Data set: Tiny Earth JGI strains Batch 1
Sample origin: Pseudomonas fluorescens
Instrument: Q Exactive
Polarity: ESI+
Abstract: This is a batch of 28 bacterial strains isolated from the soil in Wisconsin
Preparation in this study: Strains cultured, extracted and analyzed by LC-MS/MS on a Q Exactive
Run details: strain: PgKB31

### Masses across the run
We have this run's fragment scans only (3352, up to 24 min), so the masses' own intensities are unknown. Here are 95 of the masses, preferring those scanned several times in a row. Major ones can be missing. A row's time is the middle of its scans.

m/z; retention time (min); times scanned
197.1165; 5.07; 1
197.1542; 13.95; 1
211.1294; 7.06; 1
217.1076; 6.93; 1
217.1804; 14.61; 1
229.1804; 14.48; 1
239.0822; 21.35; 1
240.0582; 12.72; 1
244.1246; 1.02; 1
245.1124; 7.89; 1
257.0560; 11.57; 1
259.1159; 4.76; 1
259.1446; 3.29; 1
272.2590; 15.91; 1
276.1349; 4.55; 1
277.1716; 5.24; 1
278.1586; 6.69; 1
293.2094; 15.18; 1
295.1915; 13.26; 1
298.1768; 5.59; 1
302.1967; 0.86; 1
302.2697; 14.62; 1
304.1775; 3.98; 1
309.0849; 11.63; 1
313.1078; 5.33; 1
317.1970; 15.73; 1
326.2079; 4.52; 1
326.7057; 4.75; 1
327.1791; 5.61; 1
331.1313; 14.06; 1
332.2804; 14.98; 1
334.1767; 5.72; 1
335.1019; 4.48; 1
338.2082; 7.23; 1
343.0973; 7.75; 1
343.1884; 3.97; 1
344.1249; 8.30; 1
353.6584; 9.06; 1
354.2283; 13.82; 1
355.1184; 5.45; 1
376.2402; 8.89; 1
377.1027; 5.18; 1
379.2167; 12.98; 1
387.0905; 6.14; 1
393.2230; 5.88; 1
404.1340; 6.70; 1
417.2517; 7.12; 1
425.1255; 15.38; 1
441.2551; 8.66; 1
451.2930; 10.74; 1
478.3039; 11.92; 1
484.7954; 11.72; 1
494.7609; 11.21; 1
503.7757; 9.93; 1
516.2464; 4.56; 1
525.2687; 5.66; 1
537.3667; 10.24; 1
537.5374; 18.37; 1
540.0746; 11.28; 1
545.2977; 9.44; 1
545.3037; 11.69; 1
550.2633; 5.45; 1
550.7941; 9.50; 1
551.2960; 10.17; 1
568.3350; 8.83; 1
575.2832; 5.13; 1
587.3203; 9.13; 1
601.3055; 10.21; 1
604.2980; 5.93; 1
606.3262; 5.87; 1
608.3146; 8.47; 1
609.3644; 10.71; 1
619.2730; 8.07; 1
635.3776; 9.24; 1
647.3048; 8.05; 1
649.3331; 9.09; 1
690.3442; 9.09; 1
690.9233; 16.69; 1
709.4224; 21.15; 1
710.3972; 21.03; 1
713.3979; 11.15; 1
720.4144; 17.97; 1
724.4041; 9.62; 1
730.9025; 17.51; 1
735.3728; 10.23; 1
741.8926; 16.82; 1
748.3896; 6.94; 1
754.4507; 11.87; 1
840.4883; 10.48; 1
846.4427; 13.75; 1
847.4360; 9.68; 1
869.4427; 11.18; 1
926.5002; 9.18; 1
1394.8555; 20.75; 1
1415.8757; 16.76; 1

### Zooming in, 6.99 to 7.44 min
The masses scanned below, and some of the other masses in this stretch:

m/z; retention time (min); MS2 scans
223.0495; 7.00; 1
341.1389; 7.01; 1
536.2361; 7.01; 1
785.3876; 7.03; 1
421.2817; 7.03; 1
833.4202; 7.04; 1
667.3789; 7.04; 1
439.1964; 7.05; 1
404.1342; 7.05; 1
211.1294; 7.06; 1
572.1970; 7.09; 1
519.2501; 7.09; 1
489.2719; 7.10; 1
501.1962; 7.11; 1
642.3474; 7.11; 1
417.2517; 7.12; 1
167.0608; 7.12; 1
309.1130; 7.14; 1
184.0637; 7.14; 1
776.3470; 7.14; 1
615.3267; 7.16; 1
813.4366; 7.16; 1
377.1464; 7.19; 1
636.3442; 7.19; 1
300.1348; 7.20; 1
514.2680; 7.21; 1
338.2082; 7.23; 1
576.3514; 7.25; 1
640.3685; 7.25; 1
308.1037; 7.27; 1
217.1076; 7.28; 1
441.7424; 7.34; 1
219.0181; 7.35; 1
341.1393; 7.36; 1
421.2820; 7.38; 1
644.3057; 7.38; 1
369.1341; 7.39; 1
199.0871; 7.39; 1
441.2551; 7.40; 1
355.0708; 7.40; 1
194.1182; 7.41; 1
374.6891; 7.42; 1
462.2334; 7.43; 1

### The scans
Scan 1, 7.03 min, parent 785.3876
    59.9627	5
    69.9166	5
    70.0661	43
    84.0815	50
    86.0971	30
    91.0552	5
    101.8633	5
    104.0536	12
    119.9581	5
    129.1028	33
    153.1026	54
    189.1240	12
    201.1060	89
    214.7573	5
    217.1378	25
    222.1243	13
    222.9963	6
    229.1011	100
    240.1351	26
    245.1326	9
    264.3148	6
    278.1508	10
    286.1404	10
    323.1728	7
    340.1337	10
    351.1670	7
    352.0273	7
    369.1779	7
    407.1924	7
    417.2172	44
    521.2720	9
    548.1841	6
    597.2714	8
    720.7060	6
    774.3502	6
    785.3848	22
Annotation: Ion C34H57N8O11S+, likely [M+H]+ of C34H56N8O11S; structure open. Likely class: Polypeptides.
Fragment ions:
70.0661 C4H8N+
84.0815 C5H10N+
86.0971 C5H12N+
91.0552 C7H7+
104.0536 C4H10NS+
129.1028 C6H13N2O+
153.1026 C8H13N2O+
189.1240 C8H17N2O3+
217.1378 C10H21N2OS+
222.1243 C11H16N3O2+
240.1351 C11H18N3O3+
278.1508 C14H20N3O3+
286.1404 C12H20N3O5+
323.1728 C15H23N4O4+
785.3848 C34H57N8O11S+ (precursor)

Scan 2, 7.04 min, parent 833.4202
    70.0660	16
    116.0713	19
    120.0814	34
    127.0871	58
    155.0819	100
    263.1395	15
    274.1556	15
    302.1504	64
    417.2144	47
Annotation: The ion is C42H57N8O10+. Likely class: Polypeptides.
Fragment ions:
70.0660 C4H8N+
116.0713 C5H10NO2+
120.0814 C8H10N+
127.0871 C6H11N2O+
155.0819 C7H11N2O2+
263.1395 C14H19N2O3+
274.1556 C15H20N3O2+
302.1504 C16H20N3O3+
Ranked candidates for C21H28N4O5 [2M+H]+:
0.22 NCC(=O)N1CCCC1C(=O)NC(Cc1ccccc1)C(=O)N1CCCC1C(=O)O (in silico)
0.78 other

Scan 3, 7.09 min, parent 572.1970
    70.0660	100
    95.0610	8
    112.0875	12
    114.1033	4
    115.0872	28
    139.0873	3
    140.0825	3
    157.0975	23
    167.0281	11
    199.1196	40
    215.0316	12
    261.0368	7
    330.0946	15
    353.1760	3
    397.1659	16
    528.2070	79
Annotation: Precursor loses CO2 to 528.2070. Low-mass fragments fit 157.0975 C7H13N2O2+, 115.0872 C5H11N2O+, 112.0875 C5H10N3+, 95.0610 C5H7N2+.

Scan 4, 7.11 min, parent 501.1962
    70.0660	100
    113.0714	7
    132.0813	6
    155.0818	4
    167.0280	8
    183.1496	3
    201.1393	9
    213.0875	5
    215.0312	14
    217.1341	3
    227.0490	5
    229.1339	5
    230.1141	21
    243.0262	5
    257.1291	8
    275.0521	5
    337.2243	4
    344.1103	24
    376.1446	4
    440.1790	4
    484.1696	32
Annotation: Precursor loses NH3 to 484.1696. Low-mass fragments fit 132.0813 C9H10N+, 113.0714 C5H9N2O+.

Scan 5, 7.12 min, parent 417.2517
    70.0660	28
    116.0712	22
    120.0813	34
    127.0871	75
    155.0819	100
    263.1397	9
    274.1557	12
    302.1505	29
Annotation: Low-mass fragments fit 155.0819 C7H11N2O2+, 127.0871 C6H11N2O+, 120.0813 C8H10N+, 116.0712 C5H10NO2+.

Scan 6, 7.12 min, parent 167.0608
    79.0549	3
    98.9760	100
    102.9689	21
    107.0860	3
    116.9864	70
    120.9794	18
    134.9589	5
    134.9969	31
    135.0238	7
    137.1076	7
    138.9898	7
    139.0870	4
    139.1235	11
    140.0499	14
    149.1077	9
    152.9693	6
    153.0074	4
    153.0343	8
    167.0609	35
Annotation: Precursor loses HCN to 140.0499.

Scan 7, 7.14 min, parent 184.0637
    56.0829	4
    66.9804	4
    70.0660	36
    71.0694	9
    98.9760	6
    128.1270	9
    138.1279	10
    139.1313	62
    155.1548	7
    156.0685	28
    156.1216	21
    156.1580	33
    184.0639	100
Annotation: Precursor loses CO to 156.0685.

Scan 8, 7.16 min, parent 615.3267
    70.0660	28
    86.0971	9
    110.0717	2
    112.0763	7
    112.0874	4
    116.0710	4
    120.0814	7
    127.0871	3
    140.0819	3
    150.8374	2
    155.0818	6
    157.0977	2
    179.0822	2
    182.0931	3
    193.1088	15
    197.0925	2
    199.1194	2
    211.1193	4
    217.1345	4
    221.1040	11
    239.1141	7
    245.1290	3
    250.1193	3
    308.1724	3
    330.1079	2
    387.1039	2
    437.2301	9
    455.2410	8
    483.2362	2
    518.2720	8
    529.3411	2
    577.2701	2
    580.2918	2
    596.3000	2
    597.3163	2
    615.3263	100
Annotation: Ion C29H43N8O7+, likely [M+H]+ of C29H42N8O7; structure open. Likely class: Polypeptides.
Fragment ions:
70.0660 C4H8N+
86.0971 C5H12N+
110.0717 C5H8N3+
112.0763 C6H10NO+
112.0874 C5H10N3+
116.0710 C5H10NO2+
120.0814 C8H10N+
127.0871 C6H11N2O+
140.0819 C6H10N3O+
155.0818 C7H11N2O2+
157.0977 C7H13N2O2+
179.0822 C9H11N2O2+
182.0931 C8H12N3O2+
193.1088 C9H13N4O+
197.0925 C9H13N2O3+
199.1194 C8H15N4O2+
217.1345 C13H17N2O+
221.1040 C10H13N4O2+
245.1290 C14H17N2O2+
250.1193 C12H16N3O3+
455.2410 C23H31N6O4+
483.2362 C24H31N6O5+
580.2918 C29H38N7O6+ (H2O + NH3 lost)
597.3163 C29H41N8O6+ (H2O lost)
615.3263 C29H43N8O7+ (precursor)

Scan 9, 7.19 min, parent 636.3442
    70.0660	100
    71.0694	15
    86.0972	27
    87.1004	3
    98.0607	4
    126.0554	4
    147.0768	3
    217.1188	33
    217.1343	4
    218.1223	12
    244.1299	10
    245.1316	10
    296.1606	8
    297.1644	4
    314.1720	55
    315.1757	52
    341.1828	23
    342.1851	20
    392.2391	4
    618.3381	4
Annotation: Ion C30H47N6O9+, likely [M+H]+ of C30H46N6O9; structure open. The selected precursor is its M+1 isotope peak.

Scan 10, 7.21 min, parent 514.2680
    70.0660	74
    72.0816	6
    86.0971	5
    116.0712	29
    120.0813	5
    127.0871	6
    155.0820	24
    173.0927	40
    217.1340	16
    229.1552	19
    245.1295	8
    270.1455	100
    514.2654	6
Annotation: The ion is C26H36N5O6+. Likely class: Polypeptides.
Fragment ions:
70.0660 C4H8N+
72.0816 C4H10N+
86.0971 C5H12N+
116.0712 C5H10NO2+
120.0813 C8H10N+
127.0871 C6H11N2O+
155.0820 C7H11N2O2+
173.0927 C7H13N2O3+
217.1340 C13H17N2O+
229.1552 C11H21N2O3+
245.1295 C14H17N2O2+
270.1455 C12H20N3O4+
514.2654 C26H36N5O6+ (precursor)

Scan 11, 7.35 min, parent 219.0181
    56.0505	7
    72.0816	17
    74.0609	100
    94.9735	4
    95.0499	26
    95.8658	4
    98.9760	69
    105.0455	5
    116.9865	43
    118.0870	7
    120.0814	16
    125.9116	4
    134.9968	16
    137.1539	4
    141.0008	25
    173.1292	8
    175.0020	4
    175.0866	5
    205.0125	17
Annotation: Unassigned.

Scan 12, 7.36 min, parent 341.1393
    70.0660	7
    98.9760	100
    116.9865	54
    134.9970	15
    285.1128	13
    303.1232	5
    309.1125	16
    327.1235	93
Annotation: Tentative composition C20H21O5+. This ion alone may not settle the call. Some main peaks are unassigned, so the spectrum may be mixed.

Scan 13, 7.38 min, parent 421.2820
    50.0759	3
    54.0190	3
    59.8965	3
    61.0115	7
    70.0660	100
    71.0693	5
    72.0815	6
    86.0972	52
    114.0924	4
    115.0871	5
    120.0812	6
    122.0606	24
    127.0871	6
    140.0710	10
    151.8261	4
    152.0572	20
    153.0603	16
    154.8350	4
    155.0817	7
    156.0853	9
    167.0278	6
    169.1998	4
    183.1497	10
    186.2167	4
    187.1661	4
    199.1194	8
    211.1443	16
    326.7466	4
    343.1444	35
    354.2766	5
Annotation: Ion C22H37N4O4+, likely [M+H]+ of C22H36N4O4; structure open.
Fragment ions:
70.0660 C4H8N+
72.0815 C4H10N+
86.0972 C5H12N+
114.0924 C6H12NO+
115.0871 C5H11N2O+
120.0812 C8H10N+
122.0606 C7H8NO+
127.0871 C6H11N2O+
140.0710 C7H10NO2+
155.0817 C7H11N2O2+
183.1497 C10H19N2O+
199.1194 C8H15N4O2+
211.1443 C11H19N2O2+
354.2766 C19H36N3O3+ (C3HNO lost)
Ranked candidates for C22H36N4O4 [M+H]+:
0.11 cyclo(leucylprolylleucylprolyl), CC(C)CC1NC(=O)C2CCCN2C(=O)C(CC(C)C)NC(=O)C2CCCN2C1=O
0.89 other

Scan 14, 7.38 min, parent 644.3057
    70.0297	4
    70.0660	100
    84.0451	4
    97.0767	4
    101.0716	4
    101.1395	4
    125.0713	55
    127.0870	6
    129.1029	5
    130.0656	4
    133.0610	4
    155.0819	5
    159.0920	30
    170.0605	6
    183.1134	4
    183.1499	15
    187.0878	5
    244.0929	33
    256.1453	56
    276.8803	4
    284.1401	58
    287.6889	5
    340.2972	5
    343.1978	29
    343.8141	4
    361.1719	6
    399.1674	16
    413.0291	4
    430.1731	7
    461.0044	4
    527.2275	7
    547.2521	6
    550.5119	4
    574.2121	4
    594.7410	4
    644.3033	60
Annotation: Ion C30H42N7O9+, likely [M+H]+ of C30H41N7O9; structure open.
Fragment ions:
70.0660 C4H8N+
101.0716 C4H9N2O+
125.0713 C6H9N2O+
127.0870 C6H11N2O+
129.1029 C6H13N2O+
130.0656 C9H8N+
155.0819 C7H11N2O2+
159.0920 C10H11N2+
170.0605 C11H8NO+
183.1134 C9H15N2O2+
183.1499 C10H19N2O+
187.0878 C11H11N2O+
244.0929 C9H14N3O5+
256.1453 C15H18N3O+
284.1401 C16H18N3O2+
430.1731 C20H24N5O6+
527.2275 C25H31N6O7+
547.2521 C25H35N6O8+ (C5H7NO lost)
644.3033 C30H42N7O9+ (precursor)
Ranked candidates for C30H41N7O9 [M+H]+:
0.19 CC(C)C(NC(=O)C(CCC(N)=O)NC(=O)C(CC(=O)O)NC(=O)C(Cc1c[nH]c2ccccc12)NC(=O)C1CCCN1)C(=O)O (in silico)
0.81 other

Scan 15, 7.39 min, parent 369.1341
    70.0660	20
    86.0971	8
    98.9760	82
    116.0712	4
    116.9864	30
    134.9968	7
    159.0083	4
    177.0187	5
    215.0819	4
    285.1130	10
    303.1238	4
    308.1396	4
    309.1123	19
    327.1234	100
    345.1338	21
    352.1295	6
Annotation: Precursor loses C2H2O to 327.1234, C2H4O2 to 309.1123. Low-mass fragments fit 86.0971 C5H12N+.

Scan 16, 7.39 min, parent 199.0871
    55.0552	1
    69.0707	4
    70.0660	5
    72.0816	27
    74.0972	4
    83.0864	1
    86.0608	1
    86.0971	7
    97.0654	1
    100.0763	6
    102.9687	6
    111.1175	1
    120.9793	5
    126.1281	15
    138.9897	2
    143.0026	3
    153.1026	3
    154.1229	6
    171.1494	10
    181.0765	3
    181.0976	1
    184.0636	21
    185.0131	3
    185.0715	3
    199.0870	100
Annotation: Ion C12H11N2O+, likely [M+H]+ of C12H10N2O; structure open.

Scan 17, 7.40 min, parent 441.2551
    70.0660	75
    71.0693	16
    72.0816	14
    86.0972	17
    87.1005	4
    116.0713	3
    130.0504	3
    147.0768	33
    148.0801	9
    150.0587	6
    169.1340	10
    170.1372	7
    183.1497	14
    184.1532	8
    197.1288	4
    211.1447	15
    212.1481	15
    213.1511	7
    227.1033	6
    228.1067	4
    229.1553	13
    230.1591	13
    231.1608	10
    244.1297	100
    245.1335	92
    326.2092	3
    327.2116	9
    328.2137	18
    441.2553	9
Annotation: Ion C20H34N5O6+, likely [M+H]+ of C20H33N5O6; structure open. The selected precursor is its M+1 isotope peak.

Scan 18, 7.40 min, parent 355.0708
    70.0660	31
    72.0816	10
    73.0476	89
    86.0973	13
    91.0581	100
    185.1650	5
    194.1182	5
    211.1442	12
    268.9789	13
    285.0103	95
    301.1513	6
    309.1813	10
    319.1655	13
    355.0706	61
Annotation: Reads as siloxane background ion.

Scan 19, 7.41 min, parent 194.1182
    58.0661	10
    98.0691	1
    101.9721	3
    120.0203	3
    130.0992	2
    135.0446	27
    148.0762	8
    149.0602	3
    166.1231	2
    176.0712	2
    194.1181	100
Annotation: [M]+ of C11H16NO2; a weak lead is (4-carboxyphenyl)methyl-trimethylazanium, C[N+](C)(C)Cc1ccc(C(=O)O)cc1 or something close to it.
Fragment ions:
58.0661 C3H8N+
120.0203 C7H4O2+•
135.0446 C8H7O2+ (C3H9N lost)
148.0762 C9H10NO+ (C2H6O lost)
149.0602 C9H9O2+ (C2H7N lost)
166.1231 C10H16NO+ (CO lost)
194.1181 C11H16NO2+ (precursor)
Ranked candidates for C11H16NO2 [M]+:
0.33 (4-carboxyphenyl)methyl-trimethylazanium, C[N+](C)(C)Cc1ccc(C(=O)O)cc1
0.06 (3-carboxyphenyl)methyl-trimethylazanium, C[N+](C)(C)Cc1cccc(C(=O)O)c1
0.61 other

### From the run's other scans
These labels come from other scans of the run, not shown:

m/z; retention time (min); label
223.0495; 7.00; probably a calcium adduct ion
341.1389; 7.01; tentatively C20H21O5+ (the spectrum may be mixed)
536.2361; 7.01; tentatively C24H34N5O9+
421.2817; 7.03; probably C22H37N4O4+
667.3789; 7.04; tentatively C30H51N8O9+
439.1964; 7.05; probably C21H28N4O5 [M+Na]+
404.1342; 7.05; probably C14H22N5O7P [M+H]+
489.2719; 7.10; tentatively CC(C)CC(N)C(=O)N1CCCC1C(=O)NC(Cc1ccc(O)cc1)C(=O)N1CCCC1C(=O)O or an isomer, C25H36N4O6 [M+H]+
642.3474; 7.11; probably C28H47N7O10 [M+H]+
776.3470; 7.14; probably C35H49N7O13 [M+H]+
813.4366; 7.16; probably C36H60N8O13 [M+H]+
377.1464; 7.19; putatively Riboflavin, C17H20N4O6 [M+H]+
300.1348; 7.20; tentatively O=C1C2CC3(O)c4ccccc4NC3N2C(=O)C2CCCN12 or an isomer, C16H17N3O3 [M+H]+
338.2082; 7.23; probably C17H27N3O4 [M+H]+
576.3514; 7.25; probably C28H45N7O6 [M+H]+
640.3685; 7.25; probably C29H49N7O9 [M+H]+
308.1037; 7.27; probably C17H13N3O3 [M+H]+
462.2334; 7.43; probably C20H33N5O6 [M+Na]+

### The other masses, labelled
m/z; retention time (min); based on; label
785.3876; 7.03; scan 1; probably C34H56N8O11S [M+H]+
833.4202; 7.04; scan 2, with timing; probably [2M+H]+ of the molecule that gives 439.1964 (C21H28N4O5)
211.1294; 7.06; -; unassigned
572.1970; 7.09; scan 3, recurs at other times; unassigned (perhaps background, or a peak's tail)
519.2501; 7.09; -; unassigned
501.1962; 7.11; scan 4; unassigned
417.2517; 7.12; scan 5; unassigned
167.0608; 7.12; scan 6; unassigned
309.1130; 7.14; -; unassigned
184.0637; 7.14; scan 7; unassigned
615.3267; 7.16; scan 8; probably C29H42N8O7 [M+H]+
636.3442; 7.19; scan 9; perhaps an isotope peak of C30H47N6O9+
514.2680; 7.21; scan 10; C26H36N5O6+
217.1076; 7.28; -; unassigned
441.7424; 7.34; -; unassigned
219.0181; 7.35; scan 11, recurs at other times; unassigned (perhaps background, or a peak's tail)
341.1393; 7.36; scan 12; tentatively C20H21O5+ (the spectrum may be mixed)
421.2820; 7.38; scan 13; probably C22H36N4O4 [M+H]+
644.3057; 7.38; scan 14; probably C30H41N7O9 [M+H]+
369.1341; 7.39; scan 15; unassigned
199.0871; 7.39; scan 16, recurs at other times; probably C12H10N2O [M+H]+ (perhaps background, or a peak's tail)
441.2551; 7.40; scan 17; perhaps an isotope peak of C20H34N5O6+
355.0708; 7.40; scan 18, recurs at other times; probably a siloxane background ion (perhaps background, or a peak's tail)
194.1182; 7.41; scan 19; tentatively (4-carboxyphenyl)methyl-trimethylazanium or an isomer, C11H16NO2 [M]+, usually a lab contaminant
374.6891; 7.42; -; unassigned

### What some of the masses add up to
- At 7.05 min, 2 masses probably come from one molecule, C21H28N4O5: 439.1964 [M+Na]+ and 833.4202 [2M+H]+.